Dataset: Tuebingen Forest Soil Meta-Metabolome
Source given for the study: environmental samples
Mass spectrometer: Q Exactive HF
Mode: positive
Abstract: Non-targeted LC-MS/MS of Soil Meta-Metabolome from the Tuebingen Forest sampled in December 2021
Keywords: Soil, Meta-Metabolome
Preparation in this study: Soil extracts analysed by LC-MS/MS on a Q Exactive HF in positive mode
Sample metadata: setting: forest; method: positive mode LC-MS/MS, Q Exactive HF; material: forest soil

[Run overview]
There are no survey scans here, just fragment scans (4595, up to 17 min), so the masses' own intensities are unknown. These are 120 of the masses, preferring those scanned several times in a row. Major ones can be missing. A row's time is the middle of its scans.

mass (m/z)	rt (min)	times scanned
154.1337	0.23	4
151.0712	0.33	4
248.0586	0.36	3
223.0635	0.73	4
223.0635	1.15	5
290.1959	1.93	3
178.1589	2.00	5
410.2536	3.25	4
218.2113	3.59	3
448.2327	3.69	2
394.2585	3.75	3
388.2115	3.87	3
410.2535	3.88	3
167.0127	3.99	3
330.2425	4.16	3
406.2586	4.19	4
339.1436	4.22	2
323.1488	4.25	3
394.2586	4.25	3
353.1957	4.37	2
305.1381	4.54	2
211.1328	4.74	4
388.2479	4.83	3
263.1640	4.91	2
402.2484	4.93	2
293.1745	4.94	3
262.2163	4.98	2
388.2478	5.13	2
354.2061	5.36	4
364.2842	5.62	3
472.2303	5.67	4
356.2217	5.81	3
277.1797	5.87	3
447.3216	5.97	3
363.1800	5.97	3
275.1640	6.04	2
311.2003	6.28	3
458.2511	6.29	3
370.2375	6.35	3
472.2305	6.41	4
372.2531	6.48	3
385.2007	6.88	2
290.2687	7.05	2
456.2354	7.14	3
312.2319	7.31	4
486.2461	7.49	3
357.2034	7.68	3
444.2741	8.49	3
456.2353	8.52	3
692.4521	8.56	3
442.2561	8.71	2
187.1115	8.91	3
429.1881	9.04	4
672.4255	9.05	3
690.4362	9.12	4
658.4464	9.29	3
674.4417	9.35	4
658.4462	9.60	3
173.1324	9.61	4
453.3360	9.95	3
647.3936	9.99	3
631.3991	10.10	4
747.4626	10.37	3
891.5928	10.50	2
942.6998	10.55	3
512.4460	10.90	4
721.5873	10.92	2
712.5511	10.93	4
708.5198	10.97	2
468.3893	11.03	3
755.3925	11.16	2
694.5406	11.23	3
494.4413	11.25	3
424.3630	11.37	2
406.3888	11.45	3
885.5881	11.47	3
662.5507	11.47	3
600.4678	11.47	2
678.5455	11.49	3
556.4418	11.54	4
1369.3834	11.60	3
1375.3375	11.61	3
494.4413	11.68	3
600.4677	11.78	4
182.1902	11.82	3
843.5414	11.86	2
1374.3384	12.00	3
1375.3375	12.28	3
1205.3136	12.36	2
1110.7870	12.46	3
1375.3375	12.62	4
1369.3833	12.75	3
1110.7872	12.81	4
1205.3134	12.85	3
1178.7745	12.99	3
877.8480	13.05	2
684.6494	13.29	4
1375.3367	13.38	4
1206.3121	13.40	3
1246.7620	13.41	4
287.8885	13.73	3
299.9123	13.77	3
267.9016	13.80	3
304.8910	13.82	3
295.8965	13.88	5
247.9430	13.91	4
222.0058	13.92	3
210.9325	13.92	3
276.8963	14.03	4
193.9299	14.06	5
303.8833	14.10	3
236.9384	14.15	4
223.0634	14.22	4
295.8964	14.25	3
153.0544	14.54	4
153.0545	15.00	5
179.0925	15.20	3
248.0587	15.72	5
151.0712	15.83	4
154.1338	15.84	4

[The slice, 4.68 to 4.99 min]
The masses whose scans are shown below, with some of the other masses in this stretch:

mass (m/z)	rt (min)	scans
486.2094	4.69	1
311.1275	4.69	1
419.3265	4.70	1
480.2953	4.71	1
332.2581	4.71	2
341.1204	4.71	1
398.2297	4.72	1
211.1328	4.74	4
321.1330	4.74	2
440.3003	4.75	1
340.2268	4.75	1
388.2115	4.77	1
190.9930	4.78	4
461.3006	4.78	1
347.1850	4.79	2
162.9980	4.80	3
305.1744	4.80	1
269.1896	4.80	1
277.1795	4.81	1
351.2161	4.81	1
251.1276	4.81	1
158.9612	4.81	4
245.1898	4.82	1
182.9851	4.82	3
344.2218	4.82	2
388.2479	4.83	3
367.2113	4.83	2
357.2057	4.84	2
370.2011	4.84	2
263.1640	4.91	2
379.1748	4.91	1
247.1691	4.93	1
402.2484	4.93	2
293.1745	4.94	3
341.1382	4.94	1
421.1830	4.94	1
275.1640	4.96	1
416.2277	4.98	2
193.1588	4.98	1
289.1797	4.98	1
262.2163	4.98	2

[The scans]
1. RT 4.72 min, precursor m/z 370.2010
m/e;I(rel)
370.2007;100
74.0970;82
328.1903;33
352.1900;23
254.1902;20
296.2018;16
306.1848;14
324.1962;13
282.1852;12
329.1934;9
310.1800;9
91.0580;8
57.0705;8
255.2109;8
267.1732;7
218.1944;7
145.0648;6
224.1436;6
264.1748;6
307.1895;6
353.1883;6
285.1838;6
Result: Ion formula C22H28NO4+; adduct and structure open.
Annotated peaks:
- 370.2007 precursor
- 352.1900 C22H26NO3+
- 328.1903 C20H26NO3+
- 324.1962 C21H26NO2+
- 310.1800 C20H24NO2+
- 306.1848 C21H24NO+
- 296.2018 C20H26NO+
- 282.1852 C19H24NO+
- 264.1748 C19H22N+
- 255.2109 C19H27+
- 254.1902 C18H24N+
- 224.1436 C16H18N+
- 145.0648 C10H9O+
- 74.0970 C4H12N+
- 57.0705 C4H9+

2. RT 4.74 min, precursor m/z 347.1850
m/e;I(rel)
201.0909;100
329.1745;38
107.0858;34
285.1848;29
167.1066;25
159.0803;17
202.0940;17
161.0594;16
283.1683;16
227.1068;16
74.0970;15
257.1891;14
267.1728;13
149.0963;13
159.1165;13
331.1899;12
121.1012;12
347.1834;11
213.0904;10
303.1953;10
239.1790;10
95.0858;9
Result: Ion formula C20H27O5+; adduct and structure open.
Annotated peaks:
- 347.1834 precursor
- 329.1745 C20H25O4+
- 303.1953 C19H27O3+
- 285.1848 C19H25O2+
- 239.1790 C18H23+
- 227.1068 C15H15O2+
- 213.0904 C14H13O2+
- 201.0909 C13H13O2+
- 167.1066 C10H15O2+
- 161.0594 C10H9O2+
- 159.0803 C11H11O+
- 149.0963 C10H13O+
- 107.0858 C8H11+
- 95.0858 C7H11+

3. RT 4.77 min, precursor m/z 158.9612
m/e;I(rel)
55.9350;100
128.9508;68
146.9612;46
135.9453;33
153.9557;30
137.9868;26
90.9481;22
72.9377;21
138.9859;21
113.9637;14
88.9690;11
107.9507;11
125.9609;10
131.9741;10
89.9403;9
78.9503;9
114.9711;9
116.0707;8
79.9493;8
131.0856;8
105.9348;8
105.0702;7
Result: Likely inorganic or metal-containing ion.

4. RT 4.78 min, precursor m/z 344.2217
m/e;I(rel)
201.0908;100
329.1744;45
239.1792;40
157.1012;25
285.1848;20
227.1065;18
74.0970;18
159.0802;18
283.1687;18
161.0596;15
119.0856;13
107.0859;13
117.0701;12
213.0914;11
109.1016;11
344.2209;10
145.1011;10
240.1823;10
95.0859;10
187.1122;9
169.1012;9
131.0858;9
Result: Ion C21H30NO3+, likely [M+H]+ of C21H29NO3; structure open.
Annotated peaks:
- 344.2209 precursor
- 285.1848 C19H25O2+
- 283.1687 C19H23O2+
- 239.1792 C18H23+
- 227.1065 C15H15O2+
- 213.0914 C14H13O2+
- 201.0908 C13H13O2+
- 187.1122 C13H15O+
- 169.1012 C13H13+
- 161.0596 C10H9O2+
- 159.0802 C11H11O+
- 157.1012 C12H13+
- 119.0856 C9H11+
- 117.0701 C9H9+
- 109.1016 C8H13+
- 107.0859 C8H11+
- 95.0859 C7H11+
- 74.0970 C4H12N+

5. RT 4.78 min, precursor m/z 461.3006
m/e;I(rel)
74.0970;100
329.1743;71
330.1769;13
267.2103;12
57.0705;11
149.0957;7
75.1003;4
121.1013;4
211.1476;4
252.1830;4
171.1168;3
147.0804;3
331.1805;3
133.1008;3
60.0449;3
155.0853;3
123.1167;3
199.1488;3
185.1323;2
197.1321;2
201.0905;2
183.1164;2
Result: Ion formula probably C26H41N2O5+. This ion alone may not settle the call.
Annotated peaks:
- 329.1743 C20H25O4+
- 267.2103 C20H27+
- 211.1476 C16H19+
- 149.0957 C10H13O+
- 74.0970 C4H12N+
- 57.0705 C4H9+

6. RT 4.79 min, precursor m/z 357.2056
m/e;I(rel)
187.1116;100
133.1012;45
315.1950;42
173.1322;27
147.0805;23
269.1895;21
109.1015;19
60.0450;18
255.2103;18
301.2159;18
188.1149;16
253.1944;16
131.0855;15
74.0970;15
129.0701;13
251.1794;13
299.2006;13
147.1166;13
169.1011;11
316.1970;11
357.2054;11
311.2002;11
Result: Ion formula C22H29O4+; adduct and structure open. Class: Prenol lipids.
Annotated peaks:
- 357.2054 precursor
- 315.1950 C20H27O3+
- 311.2002 C21H27O2+
- 301.2159 C20H29O2+
- 299.2006 C20H27O2+
- 269.1895 C19H25O+
- 255.2103 C19H27+
- 253.1944 C19H25+
- 251.1794 C19H23+
- 187.1116 C13H15O+
- 169.1011 C13H13+
- 147.0805 C10H11O+
- 129.0701 C10H9+
- 109.1015 C8H13+

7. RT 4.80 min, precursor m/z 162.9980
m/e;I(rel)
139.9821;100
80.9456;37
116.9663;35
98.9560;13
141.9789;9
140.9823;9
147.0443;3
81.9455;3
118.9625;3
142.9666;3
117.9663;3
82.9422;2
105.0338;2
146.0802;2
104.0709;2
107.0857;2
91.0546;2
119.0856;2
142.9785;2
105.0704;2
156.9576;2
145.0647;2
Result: Likely inorganic or metal-containing ion.

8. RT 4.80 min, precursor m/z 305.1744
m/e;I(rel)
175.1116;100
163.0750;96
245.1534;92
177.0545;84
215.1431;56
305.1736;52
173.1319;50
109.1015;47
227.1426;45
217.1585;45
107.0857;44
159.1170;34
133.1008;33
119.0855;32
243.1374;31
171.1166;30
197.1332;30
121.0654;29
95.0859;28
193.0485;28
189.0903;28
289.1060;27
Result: Ion formula C18H25O4+; adduct and structure open.
Annotated peaks:
- 305.1736 precursor
- 245.1534 C16H21O2+
- 243.1374 C16H19O2+
- 227.1426 C16H19O+
- 217.1585 C15H21O+
- 215.1431 C15H19O+
- 197.1332 C15H17+
- 189.0903 C12H13O2+
- 177.0545 C10H9O3+
- 175.1116 C12H15O+
- 163.0750 C10H11O2+
- 121.0654 C8H9O+
- 119.0855 C9H11+
- 109.1015 C8H13+
- 107.0857 C8H11+
- 95.0859 C7H11+

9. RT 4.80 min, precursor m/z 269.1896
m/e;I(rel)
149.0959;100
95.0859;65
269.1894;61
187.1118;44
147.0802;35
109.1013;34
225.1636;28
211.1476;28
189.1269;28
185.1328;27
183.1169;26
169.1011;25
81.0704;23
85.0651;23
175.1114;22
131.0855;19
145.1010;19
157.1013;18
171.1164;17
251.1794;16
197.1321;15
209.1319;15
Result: Ion formula C19H25O+; adduct and structure open.
Annotated peaks:
- 269.1894 precursor
- 251.1794 C19H23+
- 225.1636 C17H21+
- 211.1476 C16H19+
- 209.1319 C16H17+
- 197.1321 C15H17+
- 189.1269 C13H17O+
- 187.1118 C13H15O+
- 185.1328 C14H17+
- 183.1169 C14H15+
- 175.1114 C12H15O+
- 169.1011 C13H13+
- 157.1013 C12H13+
- 149.0959 C10H13O+
- 147.0802 C10H11O+
- 109.1013 C8H13+
- 95.0859 C7H11+
- 85.0651 C5H9O+
- 81.0704 C6H9+

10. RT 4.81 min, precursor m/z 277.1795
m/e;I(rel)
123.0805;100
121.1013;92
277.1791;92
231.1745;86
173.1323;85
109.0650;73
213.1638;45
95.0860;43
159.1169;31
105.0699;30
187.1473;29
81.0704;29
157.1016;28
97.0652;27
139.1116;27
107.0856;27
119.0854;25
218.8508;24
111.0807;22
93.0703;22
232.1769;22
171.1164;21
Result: Ion formula C17H25O3+; adduct and structure open.
Annotated peaks:
- 277.1791 precursor
- 231.1745 C16H23O+
- 213.1638 C16H21+
- 187.1473 C14H19+
- 157.1016 C12H13+
- 139.1116 C9H15O+
- 123.0805 C8H11O+
- 119.0854 C9H11+
- 111.0807 C7H11O+
- 109.0650 C7H9O+
- 107.0856 C8H11+
- 105.0699 C8H9+
- 97.0652 C6H9O+
- 95.0860 C7H11+
- 93.0703 C7H9+
- 81.0704 C6H9+

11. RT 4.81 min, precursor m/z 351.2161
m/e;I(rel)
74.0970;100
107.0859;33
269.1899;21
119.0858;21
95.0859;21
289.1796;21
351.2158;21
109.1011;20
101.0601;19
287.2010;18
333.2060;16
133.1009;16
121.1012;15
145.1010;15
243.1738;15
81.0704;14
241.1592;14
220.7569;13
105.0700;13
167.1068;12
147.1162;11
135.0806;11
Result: Ion C20H31O5+, likely [M+H]+ of C20H30O5; structure open.
Annotated peaks:
- 351.2158 precursor
- 333.2060 C20H29O4+
- 289.1796 C18H25O3+
- 287.2010 C19H27O2+
- 269.1899 C19H25O+
- 243.1738 C17H23O+
- 241.1592 C17H21O+
- 167.1068 C10H15O2+
- 135.0806 C9H11O+
- 119.0858 C9H11+
- 109.1011 C8H13+
- 107.0859 C8H11+
- 105.0700 C8H9+
- 101.0601 C5H9O2+
- 95.0859 C7H11+
- 81.0704 C6H9+

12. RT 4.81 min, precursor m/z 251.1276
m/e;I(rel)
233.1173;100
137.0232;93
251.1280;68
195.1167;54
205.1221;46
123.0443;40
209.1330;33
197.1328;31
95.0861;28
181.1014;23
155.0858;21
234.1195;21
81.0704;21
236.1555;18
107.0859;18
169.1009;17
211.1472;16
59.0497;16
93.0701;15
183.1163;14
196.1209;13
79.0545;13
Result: Ion formula C14H19O4+; adduct and structure open.
Annotated peaks:
- 251.1280 precursor
- 233.1173 C14H17O3+
- 205.1221 C13H17O2+
- 169.1009 C13H13+
- 155.0858 C12H11+
- 137.0232 C7H5O3+
- 123.0443 C7H7O2+
- 107.0859 C8H11+
- 95.0861 C7H11+
- 93.0701 C7H9+
- 81.0704 C6H9+
- 79.0545 C6H7+
- 59.0497 C3H7O+

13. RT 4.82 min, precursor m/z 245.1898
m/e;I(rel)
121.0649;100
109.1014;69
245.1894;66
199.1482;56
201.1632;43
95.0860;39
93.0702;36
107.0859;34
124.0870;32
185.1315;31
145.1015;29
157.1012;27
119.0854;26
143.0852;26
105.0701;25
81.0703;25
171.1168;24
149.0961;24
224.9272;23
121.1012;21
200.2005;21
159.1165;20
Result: Ion formula C17H25O+; adduct and structure open.
Annotated peaks:
- 245.1894 precursor
- 201.1632 C15H21+
- 199.1482 C15H19+
- 157.1012 C12H13+
- 149.0961 C10H13O+
- 143.0852 C11H11+
- 121.0649 C8H9O+
- 119.0854 C9H11+
- 109.1014 C8H13+
- 107.0859 C8H11+
- 105.0701 C8H9+
- 95.0860 C7H11+
- 93.0702 C7H9+
- 81.0703 C6H9+

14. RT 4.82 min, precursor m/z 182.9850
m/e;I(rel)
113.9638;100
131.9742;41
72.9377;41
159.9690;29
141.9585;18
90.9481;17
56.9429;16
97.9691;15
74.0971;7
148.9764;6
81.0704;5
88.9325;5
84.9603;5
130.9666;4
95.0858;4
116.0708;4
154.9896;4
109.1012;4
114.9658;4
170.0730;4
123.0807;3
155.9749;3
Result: Likely inorganic or metal-containing ion.

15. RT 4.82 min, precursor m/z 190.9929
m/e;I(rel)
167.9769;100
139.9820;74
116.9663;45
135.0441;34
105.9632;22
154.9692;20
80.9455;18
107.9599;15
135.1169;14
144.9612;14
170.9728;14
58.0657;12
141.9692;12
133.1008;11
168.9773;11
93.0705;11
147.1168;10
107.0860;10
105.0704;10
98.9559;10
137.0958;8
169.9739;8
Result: Likely inorganic or metal-containing ion.

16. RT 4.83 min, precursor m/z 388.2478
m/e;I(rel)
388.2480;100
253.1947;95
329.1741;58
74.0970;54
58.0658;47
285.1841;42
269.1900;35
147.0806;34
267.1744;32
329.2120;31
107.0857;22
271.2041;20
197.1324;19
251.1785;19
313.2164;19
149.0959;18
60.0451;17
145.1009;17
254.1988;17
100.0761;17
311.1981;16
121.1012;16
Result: Ion formula probably C23H34NO4+. A better scan would help confirm this.
Annotated peaks:
- 388.2480 precursor
- 329.2120 C21H29O3+
- 329.1741 C20H25O4+
- 313.2164 C21H29O2+
- 269.1900 C19H25O+
- 267.1744 C19H23O+
- 253.1947 C19H25+
- 197.1324 C15H17+
- 149.0959 C10H13O+
- 147.0806 C10H11O+
- 107.0857 C8H11+
- 100.0761 C5H10NO+
- 74.0970 C4H12N+
- 60.0451 C2H6NO+
- 58.0658 C3H8N+
Structure candidates, most likely first:
- 0.09 Chejuenolide A, CC(=O)NC1C=C(C)C=CC(O)CC=C(C)C=CC(O)CC=C(C)C(=O)C1C as [M+H]+
- 0.03 CC(=O)OC1=CC=C2C3CC=C4CC(OC(C)=O)CCC4(C)C3CCC12C as [M+NH4]+
- 0.88 something else

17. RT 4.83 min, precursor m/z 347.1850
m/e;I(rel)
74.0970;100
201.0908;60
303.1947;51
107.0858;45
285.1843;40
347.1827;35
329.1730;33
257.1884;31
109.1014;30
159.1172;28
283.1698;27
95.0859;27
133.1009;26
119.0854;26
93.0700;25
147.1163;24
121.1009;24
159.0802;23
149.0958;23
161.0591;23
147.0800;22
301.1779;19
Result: Ion formula C20H27O5+; adduct and structure open.
Annotated peaks:
- 347.1827 precursor
- 303.1947 C19H27O3+
- 285.1843 C19H25O2+
- 283.1698 C19H23O2+
- 201.0908 C13H13O2+
- 161.0591 C10H9O2+
- 159.0802 C11H11O+
- 149.0958 C10H13O+
- 147.0800 C10H11O+
- 119.0854 C9H11+
- 109.1014 C8H13+
- 107.0858 C8H11+
- 95.0859 C7H11+
- 93.0700 C7H9+

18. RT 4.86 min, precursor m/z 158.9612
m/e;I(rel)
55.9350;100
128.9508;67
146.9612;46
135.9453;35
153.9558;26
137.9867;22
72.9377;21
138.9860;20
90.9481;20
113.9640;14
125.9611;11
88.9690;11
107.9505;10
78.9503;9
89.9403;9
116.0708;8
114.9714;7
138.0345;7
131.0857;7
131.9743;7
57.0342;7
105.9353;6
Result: Likely inorganic or metal-containing ion.

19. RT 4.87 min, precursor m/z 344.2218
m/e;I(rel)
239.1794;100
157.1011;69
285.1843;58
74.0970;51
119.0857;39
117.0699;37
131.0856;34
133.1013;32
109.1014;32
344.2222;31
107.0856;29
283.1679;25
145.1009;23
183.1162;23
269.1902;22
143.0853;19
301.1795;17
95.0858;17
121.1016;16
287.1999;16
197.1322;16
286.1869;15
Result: Ion C21H30NO3+, likely [M+H]+ of C21H29NO3; structure open.
Annotated peaks:
- 344.2222 precursor
- 301.1795 C19H25O3+
- 287.1999 C19H27O2+
- 285.1843 C19H25O2+
- 269.1902 C19H25O+
- 239.1794 C18H23+
- 197.1322 C15H17+
- 183.1162 C14H15+
- 157.1011 C12H13+
- 143.0853 C11H11+
- 119.0857 C9H11+
- 117.0699 C9H9+
- 109.1014 C8H13+
- 107.0856 C8H11+
- 95.0858 C7H11+
- 74.0970 C4H12N+

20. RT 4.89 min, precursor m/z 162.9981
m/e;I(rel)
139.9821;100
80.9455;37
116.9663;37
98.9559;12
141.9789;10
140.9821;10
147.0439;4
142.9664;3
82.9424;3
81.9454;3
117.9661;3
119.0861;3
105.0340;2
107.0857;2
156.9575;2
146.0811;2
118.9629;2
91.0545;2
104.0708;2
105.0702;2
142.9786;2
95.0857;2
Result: Likely inorganic or metal-containing ion.

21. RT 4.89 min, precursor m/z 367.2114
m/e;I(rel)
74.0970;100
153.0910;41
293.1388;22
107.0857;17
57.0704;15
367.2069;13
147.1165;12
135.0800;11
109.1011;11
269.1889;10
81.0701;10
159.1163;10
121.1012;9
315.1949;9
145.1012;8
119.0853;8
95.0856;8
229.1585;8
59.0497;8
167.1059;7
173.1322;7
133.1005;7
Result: Ion C20H31O6+, likely [M+H]+ of C20H30O6; structure open.
Annotated peaks:
- 293.1388 C16H21O5+
- 229.1585 C16H21O+
- 167.1059 C10H15O2+
- 153.0910 C9H13O2+
- 135.0800 C9H11O+
- 119.0853 C9H11+
- 109.1011 C8H13+
- 107.0857 C8H11+
- 95.0856 C7H11+
- 81.0701 C6H9+
- 59.0497 C3H7O+
- 57.0704 C4H9+

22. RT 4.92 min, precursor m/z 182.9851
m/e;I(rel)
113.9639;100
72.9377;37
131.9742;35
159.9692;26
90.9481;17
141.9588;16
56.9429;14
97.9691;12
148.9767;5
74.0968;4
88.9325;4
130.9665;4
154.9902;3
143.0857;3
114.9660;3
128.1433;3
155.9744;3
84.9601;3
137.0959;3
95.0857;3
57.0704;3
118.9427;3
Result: Likely inorganic or metal-containing ion.

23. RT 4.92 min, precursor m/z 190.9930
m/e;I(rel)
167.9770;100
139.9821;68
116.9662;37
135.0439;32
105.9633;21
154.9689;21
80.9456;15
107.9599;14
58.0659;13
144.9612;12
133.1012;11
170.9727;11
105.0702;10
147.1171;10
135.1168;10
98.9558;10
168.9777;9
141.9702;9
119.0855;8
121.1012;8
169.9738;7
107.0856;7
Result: Likely inorganic or metal-containing ion.

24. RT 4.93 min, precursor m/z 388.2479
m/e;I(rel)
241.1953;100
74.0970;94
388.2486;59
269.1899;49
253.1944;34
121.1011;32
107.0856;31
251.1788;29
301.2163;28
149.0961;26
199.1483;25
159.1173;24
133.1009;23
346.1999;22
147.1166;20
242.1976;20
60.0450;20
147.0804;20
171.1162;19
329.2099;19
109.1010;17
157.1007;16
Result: Ion formula probably C23H34NO4+.
Annotated peaks:
- 388.2486 precursor
- 301.2163 C20H29O2+
- 269.1899 C19H25O+
- 253.1944 C19H25+
- 251.1788 C19H23+
- 241.1953 C18H25+
- 199.1483 C15H19+
- 157.1007 C12H13+
- 149.0961 C10H13O+
- 147.0804 C10H11O+
- 109.1010 C8H13+
- 107.0856 C8H11+
- 74.0970 C4H12N+
- 60.0450 C2H6NO+
Structure candidates, most likely first:
- 0.14 Chejuenolide A, CC(=O)NC1C=C(C)C=CC(O)CC=C(C)C=CC(O)CC=C(C)C(=O)C1C as [M+H]+
- 0.04 CC(=O)OC1=CC=C2C3CC=C4CC(OC(C)=O)CCC4(C)C3CCC12C as [M+NH4]+
- 0.03 CC(C=CC1=C(C)CCCC1(C)C)=CC=CC(C)=CC(=O)NC(CO)C(=O)O as [M+H]+
- 0.79 something else

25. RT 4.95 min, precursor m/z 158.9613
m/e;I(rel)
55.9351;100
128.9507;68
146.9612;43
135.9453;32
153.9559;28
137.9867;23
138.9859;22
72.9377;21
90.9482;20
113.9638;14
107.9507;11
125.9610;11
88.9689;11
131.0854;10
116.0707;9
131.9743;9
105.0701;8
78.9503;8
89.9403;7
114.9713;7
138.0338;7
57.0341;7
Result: Likely salt cluster ion.

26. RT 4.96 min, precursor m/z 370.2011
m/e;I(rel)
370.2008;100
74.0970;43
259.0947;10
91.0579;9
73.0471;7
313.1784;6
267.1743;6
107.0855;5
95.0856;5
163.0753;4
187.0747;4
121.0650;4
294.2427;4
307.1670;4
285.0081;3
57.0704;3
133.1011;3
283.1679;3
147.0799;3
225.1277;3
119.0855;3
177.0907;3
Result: Small ions: 121.0650 C8H9O+, 119.0855 C9H11+, 107.0855 C8H11+, 95.0856 C7H11+.

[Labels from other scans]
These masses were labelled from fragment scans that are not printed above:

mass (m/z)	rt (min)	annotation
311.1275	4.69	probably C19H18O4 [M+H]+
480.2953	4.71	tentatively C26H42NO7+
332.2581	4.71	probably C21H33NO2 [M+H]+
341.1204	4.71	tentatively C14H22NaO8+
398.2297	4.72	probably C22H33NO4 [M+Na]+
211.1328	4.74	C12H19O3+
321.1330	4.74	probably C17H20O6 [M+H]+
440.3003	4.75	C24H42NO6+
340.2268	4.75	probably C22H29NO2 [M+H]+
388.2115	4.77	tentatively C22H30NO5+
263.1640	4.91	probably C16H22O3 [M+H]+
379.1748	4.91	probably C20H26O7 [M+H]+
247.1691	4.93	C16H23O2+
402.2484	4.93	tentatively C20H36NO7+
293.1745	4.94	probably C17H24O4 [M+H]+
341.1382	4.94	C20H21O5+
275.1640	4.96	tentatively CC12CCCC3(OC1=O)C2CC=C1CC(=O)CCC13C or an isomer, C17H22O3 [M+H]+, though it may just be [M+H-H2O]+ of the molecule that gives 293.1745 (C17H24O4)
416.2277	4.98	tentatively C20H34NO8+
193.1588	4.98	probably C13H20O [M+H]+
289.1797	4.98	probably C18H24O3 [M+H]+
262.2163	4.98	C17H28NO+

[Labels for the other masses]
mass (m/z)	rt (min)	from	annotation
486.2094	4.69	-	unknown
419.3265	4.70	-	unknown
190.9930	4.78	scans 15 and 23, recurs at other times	probably an inorganic or metal-containing ion (perhaps background, or a peak's tail)
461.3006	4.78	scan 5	tentatively C26H41N2O5+
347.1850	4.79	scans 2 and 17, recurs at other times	C20H27O5+ (perhaps background, or a peak's tail)
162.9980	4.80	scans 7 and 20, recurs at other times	probably an inorganic or metal-containing ion (perhaps background, or a peak's tail)
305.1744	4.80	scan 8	C18H25O4+
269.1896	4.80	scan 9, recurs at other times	C19H25O+ (perhaps background, or a peak's tail)
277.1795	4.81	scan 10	C17H25O3+
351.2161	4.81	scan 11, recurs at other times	probably C20H30O5 [M+H]+ (perhaps background, or a peak's tail)
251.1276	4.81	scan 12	C14H19O4+
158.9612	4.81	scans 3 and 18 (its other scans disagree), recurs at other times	probably an inorganic or metal-containing ion (perhaps background, or a peak's tail)
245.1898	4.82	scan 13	C17H25O+
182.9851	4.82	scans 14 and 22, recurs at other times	probably an inorganic or metal-containing ion (perhaps background, or a peak's tail)
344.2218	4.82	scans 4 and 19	probably C21H29NO3 [M+H]+
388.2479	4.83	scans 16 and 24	tentatively C23H34NO4+
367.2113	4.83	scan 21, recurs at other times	probably C20H30O6 [M+H]+ (perhaps background, or a peak's tail)
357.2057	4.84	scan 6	C22H29O4+
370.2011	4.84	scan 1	C22H28NO4+
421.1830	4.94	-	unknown